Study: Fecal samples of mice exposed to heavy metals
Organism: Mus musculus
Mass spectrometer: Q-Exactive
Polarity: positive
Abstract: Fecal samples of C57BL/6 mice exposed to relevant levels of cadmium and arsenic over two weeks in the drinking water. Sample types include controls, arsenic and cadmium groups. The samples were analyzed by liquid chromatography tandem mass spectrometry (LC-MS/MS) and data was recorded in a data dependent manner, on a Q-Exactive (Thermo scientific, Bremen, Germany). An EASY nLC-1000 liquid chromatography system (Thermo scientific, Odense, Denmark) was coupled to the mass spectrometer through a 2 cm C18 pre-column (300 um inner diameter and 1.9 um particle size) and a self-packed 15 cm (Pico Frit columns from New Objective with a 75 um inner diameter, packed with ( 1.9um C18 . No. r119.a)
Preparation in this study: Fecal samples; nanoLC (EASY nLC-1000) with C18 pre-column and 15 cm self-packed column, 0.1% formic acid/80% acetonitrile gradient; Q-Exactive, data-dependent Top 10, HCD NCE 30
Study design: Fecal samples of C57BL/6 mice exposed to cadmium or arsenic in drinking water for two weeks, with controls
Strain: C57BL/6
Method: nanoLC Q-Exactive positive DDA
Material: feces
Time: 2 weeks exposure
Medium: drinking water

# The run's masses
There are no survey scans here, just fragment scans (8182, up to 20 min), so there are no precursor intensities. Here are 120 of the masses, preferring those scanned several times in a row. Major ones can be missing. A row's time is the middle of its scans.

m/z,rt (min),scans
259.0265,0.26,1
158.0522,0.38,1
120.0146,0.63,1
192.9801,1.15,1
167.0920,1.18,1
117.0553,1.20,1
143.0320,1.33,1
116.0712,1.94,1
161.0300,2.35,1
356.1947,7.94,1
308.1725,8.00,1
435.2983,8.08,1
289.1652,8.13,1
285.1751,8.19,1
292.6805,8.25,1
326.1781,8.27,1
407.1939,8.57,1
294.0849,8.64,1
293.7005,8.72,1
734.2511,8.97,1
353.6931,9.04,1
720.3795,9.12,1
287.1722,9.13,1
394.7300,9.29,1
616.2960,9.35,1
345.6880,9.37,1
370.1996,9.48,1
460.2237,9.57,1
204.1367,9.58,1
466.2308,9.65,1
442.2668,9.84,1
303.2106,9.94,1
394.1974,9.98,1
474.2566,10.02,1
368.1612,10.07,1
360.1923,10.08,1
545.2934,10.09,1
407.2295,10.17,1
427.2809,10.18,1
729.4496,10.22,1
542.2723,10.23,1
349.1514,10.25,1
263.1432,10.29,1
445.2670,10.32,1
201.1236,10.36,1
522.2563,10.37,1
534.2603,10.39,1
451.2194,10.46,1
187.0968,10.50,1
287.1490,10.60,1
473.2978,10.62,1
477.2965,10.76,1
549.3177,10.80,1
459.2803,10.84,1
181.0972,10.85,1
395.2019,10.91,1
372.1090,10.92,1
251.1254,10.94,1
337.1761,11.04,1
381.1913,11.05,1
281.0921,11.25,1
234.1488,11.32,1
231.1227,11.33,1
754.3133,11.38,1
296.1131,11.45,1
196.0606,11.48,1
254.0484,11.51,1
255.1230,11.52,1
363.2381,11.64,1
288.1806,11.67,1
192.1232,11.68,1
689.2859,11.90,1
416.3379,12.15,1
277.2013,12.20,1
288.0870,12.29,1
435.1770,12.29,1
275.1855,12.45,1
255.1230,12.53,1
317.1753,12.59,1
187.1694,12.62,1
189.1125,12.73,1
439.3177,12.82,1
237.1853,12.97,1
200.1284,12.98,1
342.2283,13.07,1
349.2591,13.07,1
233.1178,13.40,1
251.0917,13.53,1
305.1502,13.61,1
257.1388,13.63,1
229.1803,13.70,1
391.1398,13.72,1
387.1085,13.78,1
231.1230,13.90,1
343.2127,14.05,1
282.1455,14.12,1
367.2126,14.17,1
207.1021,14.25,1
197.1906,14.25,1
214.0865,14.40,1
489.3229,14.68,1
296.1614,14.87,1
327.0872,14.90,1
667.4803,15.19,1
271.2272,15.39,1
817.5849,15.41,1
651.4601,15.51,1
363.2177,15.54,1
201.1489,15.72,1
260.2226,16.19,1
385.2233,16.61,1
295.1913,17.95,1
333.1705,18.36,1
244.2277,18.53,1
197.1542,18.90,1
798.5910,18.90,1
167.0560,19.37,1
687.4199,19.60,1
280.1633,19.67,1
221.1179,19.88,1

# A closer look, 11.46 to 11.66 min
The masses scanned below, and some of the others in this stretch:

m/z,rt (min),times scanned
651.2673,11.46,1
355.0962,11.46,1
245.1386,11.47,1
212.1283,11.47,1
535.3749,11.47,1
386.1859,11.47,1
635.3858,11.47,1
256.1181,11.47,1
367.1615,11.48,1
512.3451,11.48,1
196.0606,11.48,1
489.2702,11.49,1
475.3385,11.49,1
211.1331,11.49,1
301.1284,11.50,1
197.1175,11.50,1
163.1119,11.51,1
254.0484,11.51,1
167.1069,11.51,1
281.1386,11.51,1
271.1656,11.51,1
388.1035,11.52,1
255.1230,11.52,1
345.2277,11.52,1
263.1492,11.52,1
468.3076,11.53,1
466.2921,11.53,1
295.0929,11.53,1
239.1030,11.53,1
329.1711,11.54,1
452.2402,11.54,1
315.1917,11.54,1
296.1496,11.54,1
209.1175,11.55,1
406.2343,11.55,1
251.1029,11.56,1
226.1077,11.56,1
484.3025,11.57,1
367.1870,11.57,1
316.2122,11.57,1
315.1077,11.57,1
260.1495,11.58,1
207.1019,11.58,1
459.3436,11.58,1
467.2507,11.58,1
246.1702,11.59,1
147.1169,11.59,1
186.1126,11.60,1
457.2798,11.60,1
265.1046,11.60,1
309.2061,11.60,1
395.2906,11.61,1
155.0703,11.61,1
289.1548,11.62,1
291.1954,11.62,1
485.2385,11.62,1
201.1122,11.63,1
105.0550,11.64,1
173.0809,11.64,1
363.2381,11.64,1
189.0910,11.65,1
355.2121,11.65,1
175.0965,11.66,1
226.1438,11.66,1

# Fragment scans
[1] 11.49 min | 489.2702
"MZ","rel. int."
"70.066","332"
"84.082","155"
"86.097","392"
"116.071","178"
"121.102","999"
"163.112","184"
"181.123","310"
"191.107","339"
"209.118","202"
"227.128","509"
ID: By mass alone: 121.102 C9H13+, 116.071 C5H10NO2+, 86.097 C5H12N+, 84.082 C5H10N+, 70.066 C4H8N+. No formula scored well. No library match.

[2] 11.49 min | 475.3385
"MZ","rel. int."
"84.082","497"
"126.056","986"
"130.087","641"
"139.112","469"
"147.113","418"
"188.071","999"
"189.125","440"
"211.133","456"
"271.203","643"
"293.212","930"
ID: Ion formula probably C24H47N2O7+. Confidence 0.59.
Annotated peaks:
- 84.082 = C5H10N+
- 126.056 = C6H8NO2+
- 130.087 = C6H12NO2+
- 139.112 = C9H15O+
- 147.113 = C6H15N2O2+
- 188.071 = C11H10NO2+
- 189.125 = C8H17N2O3+
- 211.133 = C12H19O3+
- 271.203 = C14H27N2O3+

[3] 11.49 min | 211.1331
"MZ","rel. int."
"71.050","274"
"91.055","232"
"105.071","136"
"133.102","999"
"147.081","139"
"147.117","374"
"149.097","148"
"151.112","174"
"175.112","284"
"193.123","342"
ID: Composition C12H19O3+; not identified further. Confidence 1.00.
Annotated peaks:
- 71.050 = C4H7O+
- 91.055 = C7H7+
- 105.071 = C8H9+
- 133.102 = C10H13+ (C2H6O3 lost)
- 147.081 = C10H11O+
- 147.117 = C11H15+ (CH2O2 + H2O lost)
- 149.097 = C10H13O+ (C2H6O2 lost)
- 151.112 = C10H15O+ (C2H4O2 lost)
- 175.112 = C12H15O+ (2 H2O lost)
- 193.123 = C12H17O2+ (H2O lost)

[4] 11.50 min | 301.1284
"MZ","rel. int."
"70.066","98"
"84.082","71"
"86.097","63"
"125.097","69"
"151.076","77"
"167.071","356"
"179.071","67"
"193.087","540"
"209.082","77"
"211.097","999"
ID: Ion formula probably C14H21O7+. Confidence 0.80.
Annotated peaks:
- 125.097 = C8H13O+
- 151.076 = C9H11O2+
- 167.071 = C9H11O3+
- 179.071 = C10H11O3+
- 193.087 = C11H13O3+
- 209.082 = C11H13O4+ (C3H8O3 lost)
- 211.097 = C11H15O4+ (C3H6O3 lost)

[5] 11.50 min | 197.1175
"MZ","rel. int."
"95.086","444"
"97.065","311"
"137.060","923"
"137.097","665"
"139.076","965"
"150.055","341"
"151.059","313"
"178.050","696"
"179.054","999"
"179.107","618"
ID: Composition C11H17O3+; not identified further. Confidence 0.99.
Annotated peaks:
- 95.086 = C7H11+
- 97.065 = C6H9O+
- 137.060 = C8H9O2+ (C3H8O lost)
- 137.097 = C9H13O+ (C2H4O2 lost)
- 139.076 = C8H11O2+ (C3H6O lost)
- 179.107 = C11H15O2+ (H2O lost)
Structure candidates for C11H16O3 [M+H]+, most likely first:
- 0.14 Pestalafuranone C, CCCC1=C(CCC(C)=O)COC1=O
- 0.10 Loliolide, CC1(C)CC(O)CC2(C)OC(=O)C=C12
- 0.76 something else

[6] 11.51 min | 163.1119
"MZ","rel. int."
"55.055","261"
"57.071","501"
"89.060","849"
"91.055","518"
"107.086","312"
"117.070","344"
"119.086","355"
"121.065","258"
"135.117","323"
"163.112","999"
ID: Composition C11H15O+; not identified further. May be an in-source fragment. Confidence 1.00.
Annotated peaks:
- 55.055 = C4H7+
- 57.071 = C4H9+
- 91.055 = C7H7+ (C4H8O lost)
- 107.086 = C8H11+ (C3H4O lost)
- 117.070 = C9H9+ (C2H6O lost)
- 119.086 = C9H11+ (C2H4O lost)
- 121.065 = C8H9O+ (C3H6 lost)
- 135.117 = C10H15+ (CO lost)
- 163.112 = C11H15O+ (precursor)

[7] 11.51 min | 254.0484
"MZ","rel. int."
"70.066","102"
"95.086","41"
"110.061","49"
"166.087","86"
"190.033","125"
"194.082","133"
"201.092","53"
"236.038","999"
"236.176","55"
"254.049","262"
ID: Mass differences fit H2O to 236.038, CH2O2 + H2O to 190.033. Tentative formulas, best first: C11H12NO4S+ 0.83. Top candidate: [M+H]+ of C11H11NO4S. If C11H12NO4S+: fragment formulas: 236.038 C11H10NO3S+, 194.082 C10H12NO3+, 190.033 C10H8NOS+, 166.087 C9H12NO2+, 110.061 C6H8NO+, 70.066 C4H8N+. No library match.

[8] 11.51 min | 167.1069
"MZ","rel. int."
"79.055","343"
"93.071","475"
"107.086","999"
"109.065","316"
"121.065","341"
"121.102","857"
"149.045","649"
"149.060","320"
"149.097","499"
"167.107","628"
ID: Likely formula C10H14O2 ([M+H]+, ion C10H15O2+). Confidence 0.78.
Annotated peaks:
- 79.055 = C6H7+ (C4H8O2 lost)
- 93.071 = C7H9+ (C3H6O2 lost)
- 107.086 = C8H11+ (C2H4O2 lost)
- 109.065 = C7H9O+ (C3H6O lost)
- 121.065 = C8H9O+ (C2H6O lost)
- 121.102 = C9H13+ (CH2O2 lost)
- 149.097 = C10H13O+ (H2O lost)
- 167.107 = C10H15O2+ (precursor)

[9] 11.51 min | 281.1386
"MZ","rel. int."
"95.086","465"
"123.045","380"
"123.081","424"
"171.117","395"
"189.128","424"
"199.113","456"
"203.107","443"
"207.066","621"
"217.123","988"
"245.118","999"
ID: Mass differences fit 2 H2O to 245.118, CH2O2 + H2O to 217.123. By mass alone: 171.117 C13H15+, 123.081 C8H11O+, 123.045 C7H7O2+, 95.086 C7H11+. No formula scored well. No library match.

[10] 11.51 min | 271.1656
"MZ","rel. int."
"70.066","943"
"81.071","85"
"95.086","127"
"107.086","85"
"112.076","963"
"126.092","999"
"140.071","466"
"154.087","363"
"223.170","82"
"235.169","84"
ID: Likely formula C13H22N2O4 ([M+H]+, ion C13H23N2O4+). Confidence 0.95. Class: Carboxylic acids and derivatives.
Annotated peaks:
- 70.066 = C4H8N+
- 81.071 = C6H9+
- 95.086 = C7H11+
- 107.086 = C8H11+
- 112.076 = C6H10NO+
- 126.092 = C7H12NO+
- 140.071 = C7H10NO2+
- 154.087 = C8H12NO2+

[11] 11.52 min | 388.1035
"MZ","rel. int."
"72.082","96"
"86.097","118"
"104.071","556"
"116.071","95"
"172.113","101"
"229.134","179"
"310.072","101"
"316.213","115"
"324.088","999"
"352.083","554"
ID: Likely formula C19H17NO8 ([M+H]+, ion C19H18NO8+). Confidence 0.83.
Annotated peaks:
- 72.082 = C4H10N+
- 104.071 = C4H10NO2+
- 116.071 = C5H10NO2+
- 172.113 = C12H14N+
- 310.072 = C17H12NO5+ (C2H6O3 lost)
- 324.088 = C18H14NO5+ (CH2O2 + H2O lost)
- 352.083 = C19H14NO6+ (2 H2O lost)

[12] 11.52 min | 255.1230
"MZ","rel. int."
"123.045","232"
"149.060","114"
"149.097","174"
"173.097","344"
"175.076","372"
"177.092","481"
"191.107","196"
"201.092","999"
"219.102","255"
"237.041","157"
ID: Ion formula probably C13H19O5+. This scan alone may not settle the call. Confidence 0.76.
Annotated peaks:
- 123.045 = C7H7O2+
- 149.060 = C9H9O2+
- 149.097 = C10H13O+
- 173.097 = C12H13O+
- 175.076 = C11H11O2+
- 177.092 = C11H13O2+ (C2H6O3 lost)
- 191.107 = C12H15O2+ (CH2O2 + H2O lost)
- 201.092 = C13H13O2+ (3 H2O lost)
- 219.102 = C13H15O3+ (2 H2O lost)

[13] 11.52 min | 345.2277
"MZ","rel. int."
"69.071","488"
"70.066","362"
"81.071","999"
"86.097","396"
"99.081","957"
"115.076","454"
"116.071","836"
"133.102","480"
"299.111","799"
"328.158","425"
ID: By mass alone: 133.102 C10H13+, 116.071 C5H10NO2+, 115.076 C6H11O2+, 99.081 C6H11O+, 86.097 C5H12N+, 81.071 C6H9+, 70.066 C4H8N+, 69.071 C5H9+. No formula scored well. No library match.

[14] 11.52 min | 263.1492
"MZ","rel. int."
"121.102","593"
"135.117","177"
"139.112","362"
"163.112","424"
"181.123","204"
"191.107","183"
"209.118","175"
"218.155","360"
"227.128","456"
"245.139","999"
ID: Likely formula C12H22O6 ([M+H]+, ion C12H23O6+). Confidence 0.98.
Annotated peaks:
- 121.102 = C9H13+
- 135.117 = C10H15+
- 139.112 = C9H15O+
- 163.112 = C11H15O+
- 181.123 = C11H17O2+
- 191.107 = C12H15O2+
- 209.118 = C12H17O3+ (3 H2O lost)
- 227.128 = C12H19O4+ (2 H2O lost)
- 245.139 = C12H21O5+ (H2O lost)

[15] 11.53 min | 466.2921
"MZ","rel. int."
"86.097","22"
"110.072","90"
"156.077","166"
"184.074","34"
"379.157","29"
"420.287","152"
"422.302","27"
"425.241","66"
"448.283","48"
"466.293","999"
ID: Mass differences fit H2O to 448.283, CO2 to 422.302, CH2O2 to 420.287. Tentative formulas, best first: C24H40N3O6+ 0.85. Top candidate: [M+H]+ of C24H39N3O6. If C24H40N3O6+: fragment formulas: 448.283 C24H38N3O5+, 422.302 C23H40N3O4+, 420.287 C23H38N3O4+, 156.077 C6H10N3O2+, 110.072 C5H8N3+, 86.097 C5H12N+. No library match.

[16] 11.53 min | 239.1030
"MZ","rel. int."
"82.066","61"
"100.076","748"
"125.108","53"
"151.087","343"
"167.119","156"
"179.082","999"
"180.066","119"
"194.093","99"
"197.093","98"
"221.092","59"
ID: Ion formula probably C11H15N2O4+. Confidence 0.65.
Annotated peaks:
- 82.066 = C5H8N+
- 100.076 = C5H10NO+
- 125.108 = C7H13N2+
- 151.087 = C8H11N2O+ (C3H4O3 lost)
- 167.119 = C9H15N2O+ (C2O3 lost)
- 179.082 = C9H11N2O2+ (C2H4O2 lost)
- 180.066 = C9H10NO3+ (C2H5NO lost)
- 197.093 = C9H13N2O3+ (C2H2O lost)
- 221.092 = C11H13N2O3+ (H2O lost)

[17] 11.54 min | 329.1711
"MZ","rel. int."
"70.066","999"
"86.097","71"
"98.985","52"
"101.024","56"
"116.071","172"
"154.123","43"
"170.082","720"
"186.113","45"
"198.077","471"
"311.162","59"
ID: Likely formula C15H24N2O6 ([M+H]+, ion C15H25N2O6+). Confidence 0.98. Class: Carboxylic acids and derivatives.
Annotated peaks:
- 70.066 = C4H8N+
- 86.097 = C5H12N+
- 101.024 = C4H5O3+
- 116.071 = C5H10NO2+
- 154.123 = C9H16NO+
- 170.082 = C8H12NO3+
- 186.113 = C9H16NO3+
- 198.077 = C9H12NO4+
- 311.162 = C15H23N2O5+ (H2O lost)

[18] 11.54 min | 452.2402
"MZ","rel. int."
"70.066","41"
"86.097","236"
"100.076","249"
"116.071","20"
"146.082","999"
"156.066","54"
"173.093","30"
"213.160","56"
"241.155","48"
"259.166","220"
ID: Likely formula C22H33N3O7 ([M+H]+, ion C22H34N3O7+). Confidence 0.90. Class: Carboxylic acids and derivatives.
Annotated peaks:
- 70.066 = C4H8N+
- 86.097 = C5H12N+
- 100.076 = C5H10NO+
- 146.082 = C6H12NO3+
- 156.066 = C7H10NO3+
- 213.160 = C11H21N2O2+
- 241.155 = C12H21N2O3+
- 259.166 = C12H23N2O4+

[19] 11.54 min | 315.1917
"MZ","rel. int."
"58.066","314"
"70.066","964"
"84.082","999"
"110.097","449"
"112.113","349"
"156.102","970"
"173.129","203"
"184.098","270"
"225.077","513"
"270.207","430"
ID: Ion formula probably C15H27N2O5+. This spectrum alone may not be enough to confirm it. Confidence 0.65.
Annotated peaks:
- 58.066 = C3H8N+
- 70.066 = C4H8N+
- 84.082 = C5H10N+
- 110.097 = C7H12N+
- 112.113 = C7H14N+
- 156.102 = C8H14NO2+
- 173.129 = C8H17N2O2+
- 184.098 = C9H14NO3+

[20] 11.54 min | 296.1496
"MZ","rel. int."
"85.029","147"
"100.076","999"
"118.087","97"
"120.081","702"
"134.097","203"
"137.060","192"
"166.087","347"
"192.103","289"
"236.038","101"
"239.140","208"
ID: Likely formula C15H21NO5 ([M+H]+, ion C15H22NO5+). Confidence 0.77.
Annotated peaks:
- 85.029 = C4H5O2+
- 100.076 = C5H10NO+
- 118.087 = C5H12NO2+
- 120.081 = C8H10N+
- 134.097 = C9H12N+
- 137.060 = C8H9O2+
- 166.087 = C9H12NO2+
- 192.103 = C11H14NO2+
Structure candidates for C15H21NO5 [M+H]+, most likely first:
- 0.11 COc1cc(CCC(=O)NC(C(=O)O)C(C)C)ccc1O (in silico)
- 0.89 something else

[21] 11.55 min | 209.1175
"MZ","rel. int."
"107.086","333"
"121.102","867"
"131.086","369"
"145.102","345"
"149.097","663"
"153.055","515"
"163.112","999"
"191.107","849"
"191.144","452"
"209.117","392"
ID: Composition C12H17O3+; not identified further. Confidence 1.00.
Annotated peaks:
- 107.086 = C8H11+
- 121.102 = C9H13+ (C3H4O3 lost)
- 131.086 = C10H11+ (C2H6O3 lost)
- 145.102 = C11H13+ (CH2O2 + H2O lost)
- 149.097 = C10H13O+ (C2H4O2 lost)
- 153.055 = C8H9O3+ (C4H8 lost)
- 163.112 = C11H15O+ (CH2O2 lost)
- 191.107 = C12H15O2+ (H2O lost)
- 209.117 = C12H17O3+ (precursor)

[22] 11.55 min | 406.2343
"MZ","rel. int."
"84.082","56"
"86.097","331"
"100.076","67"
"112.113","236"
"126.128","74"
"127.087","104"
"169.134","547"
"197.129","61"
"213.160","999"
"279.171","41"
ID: Likely formula C21H31N3O5 ([M+H]+, ion C21H32N3O5+). Confidence 0.95.
Annotated peaks:
- 84.082 = C5H10N+
- 86.097 = C5H12N+
- 100.076 = C5H10NO+
- 112.113 = C7H14N+
- 126.128 = C8H16N+
- 127.087 = C6H11N2O+
- 169.134 = C9H17N2O+
- 197.129 = C10H17N2O2+
- 213.160 = C11H21N2O2+
- 279.171 = C15H23N2O3+

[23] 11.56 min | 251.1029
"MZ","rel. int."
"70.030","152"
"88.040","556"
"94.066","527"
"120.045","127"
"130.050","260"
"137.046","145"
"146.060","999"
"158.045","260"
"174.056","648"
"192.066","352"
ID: [M+H]+ of C12H14N2O4; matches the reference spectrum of CC(=O)NC(CC(=O)c1ccccc1N)C(=O)O.
Annotated peaks:
- 70.030 = C3H4NO+
- 88.040 = C3H6NO2+
- 94.066 = C6H8N+ (*c1ccccc1N)
- 120.045 = C7H6NO+ (*C(=O)c1ccccc1N)
- 130.050 = C5H8NO3+ (*CC(NC(C)=O)C(=O)O)
- 146.060 = C9H8NO+
- 158.045 = C6H8NO4+ (*C(=O)CC(NC(C)=O)C(=O)O)
- 174.056 = C10H8NO2+ (C2H7NO2 lost)
- 192.066 = C10H10NO3+ (*C(CC(=O)c1ccccc1N)C(=O)O)

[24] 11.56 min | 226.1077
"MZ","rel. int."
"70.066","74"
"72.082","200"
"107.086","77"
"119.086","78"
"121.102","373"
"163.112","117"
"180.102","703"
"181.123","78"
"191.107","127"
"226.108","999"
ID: Ion formula probably C11H16NO4+. Confidence 0.77.
Annotated peaks:
- 70.066 = C4H8N+
- 72.082 = C4H10N+
- 107.086 = C8H11+
- 119.086 = C9H11+
- 121.102 = C9H13+
- 180.102 = C10H14NO2+ (CH2O2 lost)
- 226.108 = C11H16NO4+ (precursor)

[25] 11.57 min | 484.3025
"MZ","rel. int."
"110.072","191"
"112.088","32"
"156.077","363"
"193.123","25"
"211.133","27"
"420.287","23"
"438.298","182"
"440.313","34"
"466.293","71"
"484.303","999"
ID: Mass differences fit H2O to 466.293, CH2O2 to 438.298. Tentative formulas, best first: C24H42N3O7+ 0.80. Top candidate: [M+H]+ of C24H41N3O7. If C24H42N3O7+: fragment formulas: 466.293 C24H40N3O6+, 440.313 C23H42N3O5+, 438.298 C23H40N3O5+, 420.287 C23H38N3O4+, 211.133 C12H19O3+, 193.123 C12H17O2+, 156.077 C6H10N3O2+, 112.088 C5H10N3+, 110.072 C5H8N3+. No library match. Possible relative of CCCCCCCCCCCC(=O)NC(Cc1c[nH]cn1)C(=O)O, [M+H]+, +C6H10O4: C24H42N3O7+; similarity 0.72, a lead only.

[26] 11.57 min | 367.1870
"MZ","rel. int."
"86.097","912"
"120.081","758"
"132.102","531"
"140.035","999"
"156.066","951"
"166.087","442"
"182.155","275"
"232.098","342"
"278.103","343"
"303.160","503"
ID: Tentative formulas, best first: C18H27N2O6+ 0.63. Top candidate: [M+H]+ of C18H26N2O6. If C18H27N2O6+: fragment formulas: 278.103 C14H16NO5+, 232.098 C13H14NO3+, 182.155 C11H20NO+, 166.087 C9H12NO2+, 156.066 C7H10NO3+, 140.035 C6H6NO3+, 132.102 C6H14NO2+, 120.081 C8H10N+, 86.097 C5H12N+. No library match.

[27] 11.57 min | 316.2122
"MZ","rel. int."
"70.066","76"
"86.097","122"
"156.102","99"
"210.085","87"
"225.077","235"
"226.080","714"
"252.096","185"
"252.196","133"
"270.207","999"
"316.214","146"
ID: Likely formula C16H29NO5 ([M+H]+, ion C16H30NO5+). Confidence 0.71. Class: Carboxylic acids and derivatives.
Annotated peaks:
- 70.066 = C4H8N+
- 86.097 = C5H12N+
- 156.102 = C8H14NO2+
- 252.196 = C15H26NO2+ (CH2O2 + H2O lost)
- 270.207 = C15H28NO3+ (CH2O2 lost)
- 316.214 = C16H30NO5+ (precursor)

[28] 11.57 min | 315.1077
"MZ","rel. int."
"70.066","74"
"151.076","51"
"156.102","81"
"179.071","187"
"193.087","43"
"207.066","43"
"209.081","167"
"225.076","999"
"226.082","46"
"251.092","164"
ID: Ion formula probably C14H19O8+. Confidence 0.62.
Annotated peaks:
- 151.076 = C9H11O2+
- 179.071 = C10H11O3+
- 193.087 = C11H13O3+
- 207.066 = C11H11O4+
- 209.081 = C11H13O4+
- 225.076 = C11H13O5+ (C3H6O3 lost)
- 251.092 = C13H15O5+ (CH2O2 + H2O lost)

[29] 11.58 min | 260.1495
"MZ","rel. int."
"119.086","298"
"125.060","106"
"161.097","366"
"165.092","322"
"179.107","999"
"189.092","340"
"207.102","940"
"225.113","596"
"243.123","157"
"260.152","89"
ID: Composition C12H22NO5+; not identified further. Confidence 1.00.
Annotated peaks:
- 119.086 = C9H11+
- 125.060 = C7H9O2+
- 161.097 = C11H13O+
- 165.092 = C10H13O2+
- 179.107 = C11H15O2+
- 189.092 = C12H13O2+
- 207.102 = C12H15O3+ (2 H2O + NH3 lost)
- 225.113 = C12H17O4+ (H2O + NH3 lost)
- 243.123 = C12H19O5+ (NH3 lost)
- 260.152 = C12H22NO5+ (precursor)

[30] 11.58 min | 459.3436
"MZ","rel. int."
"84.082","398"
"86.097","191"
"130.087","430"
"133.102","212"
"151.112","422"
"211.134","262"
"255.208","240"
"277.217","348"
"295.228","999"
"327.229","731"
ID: Ion formula probably C24H47N2O6+. This spectrum alone may not be enough to confirm it. Confidence 0.56.
Annotated peaks:
- 84.082 = C5H10N+
- 86.097 = C5H12N+
- 130.087 = C6H12NO2+
- 133.102 = C10H13+
- 151.112 = C10H15O+
- 211.134 = C12H19O3+
- 255.208 = C14H27N2O2+
- 295.228 = C18H31O3+
- 327.229 = C17H31N2O4+

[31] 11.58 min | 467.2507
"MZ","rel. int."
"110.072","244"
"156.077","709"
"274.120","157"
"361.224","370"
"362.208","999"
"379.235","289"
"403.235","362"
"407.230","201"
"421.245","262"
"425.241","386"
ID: Mass differences fit C2H2O to 425.241, CH2O2 to 421.245, C2H4O2 to 407.230, CH2O2 + H2O to 403.235. Tentative formulas, best first: C22H35N4O7+ 0.51. Top candidate: [M+H]+ of C22H34N4O7. If C22H35N4O7+: assigned ions: 425.241 C20H33N4O6+, 421.245 C21H33N4O5+, 407.230 C20H31N4O5+, 403.235 C21H31N4O4+, 379.235 C19H31N4O4+, 362.208 C19H28N3O4+, 274.120 C14H16N3O3+, 156.077 C6H10N3O2+, 110.072 C5H8N3+. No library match.

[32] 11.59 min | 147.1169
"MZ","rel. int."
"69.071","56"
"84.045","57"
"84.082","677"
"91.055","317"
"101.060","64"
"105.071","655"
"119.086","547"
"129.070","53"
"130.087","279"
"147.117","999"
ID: Mass differences fit C2H4 to 119.086, C3H6 to 105.071, C4H8 to 91.055. By mass alone: 119.086 C9H11+, 105.071 C8H9+, 91.055 C7H7+, 69.071 C5H9+. No formula scored well. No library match.

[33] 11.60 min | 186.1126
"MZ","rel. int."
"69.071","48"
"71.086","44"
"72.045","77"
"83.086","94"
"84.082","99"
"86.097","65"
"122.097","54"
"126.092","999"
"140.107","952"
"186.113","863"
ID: Ion formula probably C9H16NO3+. This scan alone may not settle the call. Confidence 0.79.
Annotated peaks:
- 69.071 = C5H9+
- 71.086 = C5H11+
- 72.045 = C3H6NO+
- 83.086 = C6H11+
- 84.082 = C5H10N+
- 86.097 = C5H12N+
- 122.097 = C8H12N+ (CH2O2 + H2O lost)
- 126.092 = C7H12NO+ (C2H4O2 lost)
- 140.107 = C8H14NO+ (CH2O2 lost)
- 186.113 = C9H16NO3+ (precursor)

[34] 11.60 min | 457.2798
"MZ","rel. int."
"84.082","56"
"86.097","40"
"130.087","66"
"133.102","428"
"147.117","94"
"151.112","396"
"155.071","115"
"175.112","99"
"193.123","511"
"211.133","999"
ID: Ion formula probably C24H41O8+. Confidence 0.81.
Annotated peaks:
- 133.102 = C10H13+
- 147.117 = C11H15+
- 151.112 = C10H15O+
- 155.071 = C8H11O3+
- 175.112 = C12H15O+
- 193.123 = C12H17O2+
- 211.133 = C12H19O3+

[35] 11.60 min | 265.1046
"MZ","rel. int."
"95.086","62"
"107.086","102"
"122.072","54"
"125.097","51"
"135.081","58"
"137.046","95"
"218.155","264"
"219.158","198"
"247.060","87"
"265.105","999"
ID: By mass alone: 125.097 C8H13O+, 122.072 C6H8N3+, 107.086 C8H11+, 95.086 C7H11+. No formula scored well. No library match.

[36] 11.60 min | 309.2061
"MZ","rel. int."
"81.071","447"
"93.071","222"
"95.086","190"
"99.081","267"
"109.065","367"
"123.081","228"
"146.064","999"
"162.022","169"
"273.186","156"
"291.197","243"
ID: Mass differences fit H2O to 291.197, 2 H2O to 273.186. By mass alone: 123.081 C8H11O+, 109.065 C7H9O+, 99.081 C6H11O+, 95.086 C7H11+, 93.071 C7H9+, 81.071 C6H9+. No formula scored well. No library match.

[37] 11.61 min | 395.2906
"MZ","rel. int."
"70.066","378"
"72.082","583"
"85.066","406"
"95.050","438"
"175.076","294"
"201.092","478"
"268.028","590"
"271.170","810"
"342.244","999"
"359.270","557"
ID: Likely formula C22H38N2O4 ([M+H]+, ion C22H39N2O4+). This scan alone may not settle the call. Confidence 0.72.
Annotated peaks:
- 70.066 = C4H8N+
- 72.082 = C4H10N+
- 85.066 = C5H9O+
- 95.050 = C6H7O+
- 175.076 = C11H11O2+
- 201.092 = C13H13O2+
- 342.244 = C22H32NO2+ (2 H2O + NH3 lost)
- 359.270 = C22H35N2O2+ (2 H2O lost)

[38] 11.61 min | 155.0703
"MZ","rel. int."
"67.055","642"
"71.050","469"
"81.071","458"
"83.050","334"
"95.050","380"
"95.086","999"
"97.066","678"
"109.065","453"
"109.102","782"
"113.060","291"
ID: Composition C8H11O3+; not identified further. Confidence 1.00.
Annotated peaks:
- 67.055 = C5H7+ (C3H4O3 lost)
- 71.050 = C4H7O+ (C4H4O2 lost)
- 81.071 = C6H9+ (C2H2O3 lost)
- 83.050 = C5H7O+ (C3H4O2 lost)
- 95.050 = C6H7O+ (C2H4O2 lost)
- 97.066 = C6H9O+ (C2H2O2 lost)
- 109.065 = C7H9O+ (CH2O2 lost)
- 113.060 = C6H9O2+ (C2H2O lost)

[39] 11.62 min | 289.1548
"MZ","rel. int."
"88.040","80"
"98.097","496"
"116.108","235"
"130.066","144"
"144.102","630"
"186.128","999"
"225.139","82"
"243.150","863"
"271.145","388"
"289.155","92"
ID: Likely formula C16H20N2O3 ([M+H]+, ion C16H21N2O3+). Confidence 1.00.
Annotated peaks:
- 88.040 = C3H6NO2+
- 98.097 = C6H12N+
- 116.108 = C6H14NO+
- 130.066 = C9H8N+
- 144.102 = C7H14NO2+
- 186.128 = C13H16N+
- 225.139 = C15H17N2+ (CH2O2 + H2O lost)
- 243.150 = C15H19N2O+ (CH2O2 lost)
- 271.145 = C16H19N2O2+ (H2O lost)
- 289.155 = C16H21N2O3+ (precursor)
Structure candidates for C16H20N2O3 [M+H]+, most likely first:
- 0.15 CCC(C)C(NCC(=O)c1c[nH]c2ccccc12)C(=O)O (in silico)
- 0.85 something else

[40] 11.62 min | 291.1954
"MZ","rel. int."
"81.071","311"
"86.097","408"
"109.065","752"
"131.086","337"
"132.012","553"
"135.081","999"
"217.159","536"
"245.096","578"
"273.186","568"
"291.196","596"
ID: Mass differences fit H2O to 273.186. By mass alone: 131.086 C10H11+, 109.065 C7H9O+, 86.097 C5H12N+, 81.071 C6H9+. No formula scored well. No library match.

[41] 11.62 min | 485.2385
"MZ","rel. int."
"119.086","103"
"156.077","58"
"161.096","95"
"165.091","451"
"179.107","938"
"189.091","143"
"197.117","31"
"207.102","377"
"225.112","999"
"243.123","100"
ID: Composition C24H37O10+; not identified further. Confidence 0.93.
Annotated peaks:
- 119.086 = C9H11+
- 161.096 = C11H13O+
- 165.091 = C10H13O2+
- 179.107 = C11H15O2+
- 189.091 = C12H13O2+
- 207.102 = C12H15O3+
- 243.123 = C12H19O5+

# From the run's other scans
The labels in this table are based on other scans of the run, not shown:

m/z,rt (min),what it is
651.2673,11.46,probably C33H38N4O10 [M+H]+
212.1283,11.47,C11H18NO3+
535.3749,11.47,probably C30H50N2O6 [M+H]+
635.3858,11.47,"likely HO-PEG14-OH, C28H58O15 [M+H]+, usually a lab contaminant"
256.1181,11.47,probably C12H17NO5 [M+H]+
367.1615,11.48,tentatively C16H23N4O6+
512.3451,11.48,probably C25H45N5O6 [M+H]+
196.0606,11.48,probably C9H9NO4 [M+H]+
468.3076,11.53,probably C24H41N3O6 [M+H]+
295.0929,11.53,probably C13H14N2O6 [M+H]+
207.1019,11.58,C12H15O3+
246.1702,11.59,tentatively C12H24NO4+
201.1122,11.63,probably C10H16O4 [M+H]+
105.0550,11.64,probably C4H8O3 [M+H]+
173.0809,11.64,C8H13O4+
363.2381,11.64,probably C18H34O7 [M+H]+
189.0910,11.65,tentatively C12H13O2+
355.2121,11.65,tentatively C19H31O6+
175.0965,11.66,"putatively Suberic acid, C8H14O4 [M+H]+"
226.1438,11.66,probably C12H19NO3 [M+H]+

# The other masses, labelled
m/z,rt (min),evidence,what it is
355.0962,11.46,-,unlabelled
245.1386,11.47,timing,probably [M+H-H2O]+ of the molecule that gives 263.1492 (C12H22O6)
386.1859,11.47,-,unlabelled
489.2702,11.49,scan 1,unlabelled
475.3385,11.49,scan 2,tentatively C24H47N2O7+
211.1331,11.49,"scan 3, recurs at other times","C12H19O3+ (perhaps background, or a peak's tail)"
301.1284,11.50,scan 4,tentatively C14H21O7+
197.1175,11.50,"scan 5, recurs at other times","C11H17O3+ (perhaps background, or a peak's tail)"
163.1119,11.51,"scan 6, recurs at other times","C11H15O+ (perhaps background, or a peak's tail)"
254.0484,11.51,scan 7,unlabelled
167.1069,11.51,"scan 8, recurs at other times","probably C10H14O2 [M+H]+ (perhaps background, or a peak's tail)"
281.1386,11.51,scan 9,unlabelled
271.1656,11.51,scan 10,probably C13H22N2O4 [M+H]+
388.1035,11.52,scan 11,probably C19H17NO8 [M+H]+
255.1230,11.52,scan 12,tentatively C13H19O5+
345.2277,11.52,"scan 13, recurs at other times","unlabelled (perhaps background, or a peak's tail)"
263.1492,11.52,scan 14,probably C12H22O6 [M+H]+
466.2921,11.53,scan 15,unlabelled
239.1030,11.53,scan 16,tentatively C11H15N2O4+
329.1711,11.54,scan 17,probably C15H24N2O6 [M+H]+
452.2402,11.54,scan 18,probably C22H33N3O7 [M+H]+
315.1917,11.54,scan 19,tentatively C15H27N2O5+
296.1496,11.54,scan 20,probably C15H21NO5 [M+H]+
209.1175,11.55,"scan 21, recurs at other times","C12H17O3+ (perhaps background, or a peak's tail)"
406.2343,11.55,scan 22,probably C21H31N3O5 [M+H]+
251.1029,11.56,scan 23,"putatively CC(=O)NC(CC(=O)c1ccccc1N)C(=O)O, C12H14N2O4 [M+H]+"
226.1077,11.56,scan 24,tentatively C11H16NO4+
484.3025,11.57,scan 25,unlabelled
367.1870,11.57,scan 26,unlabelled
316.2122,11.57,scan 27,probably C16H29NO5 [M+H]+
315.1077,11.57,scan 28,tentatively C14H19O8+
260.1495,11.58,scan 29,C12H22NO5+
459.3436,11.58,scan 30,tentatively C24H47N2O6+
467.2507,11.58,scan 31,unlabelled
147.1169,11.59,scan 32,unlabelled
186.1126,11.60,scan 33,tentatively C9H16NO3+
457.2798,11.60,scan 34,tentatively C24H41O8+
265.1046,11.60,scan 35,unlabelled
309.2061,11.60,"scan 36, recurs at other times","unlabelled (perhaps background, or a peak's tail)"
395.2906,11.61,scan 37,probably C22H38N2O4 [M+H]+
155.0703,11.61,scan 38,C8H11O3+
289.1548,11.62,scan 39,probably C16H20N2O3 [M+H]+
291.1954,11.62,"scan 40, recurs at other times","unlabelled (perhaps background, or a peak's tail)"
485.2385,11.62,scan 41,C24H37O10+

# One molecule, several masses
- At 11.52 min, 2 masses probably come from one molecule, C12H22O6: 263.1492 [M+H]+ and 245.1386 [M+H-H2O]+.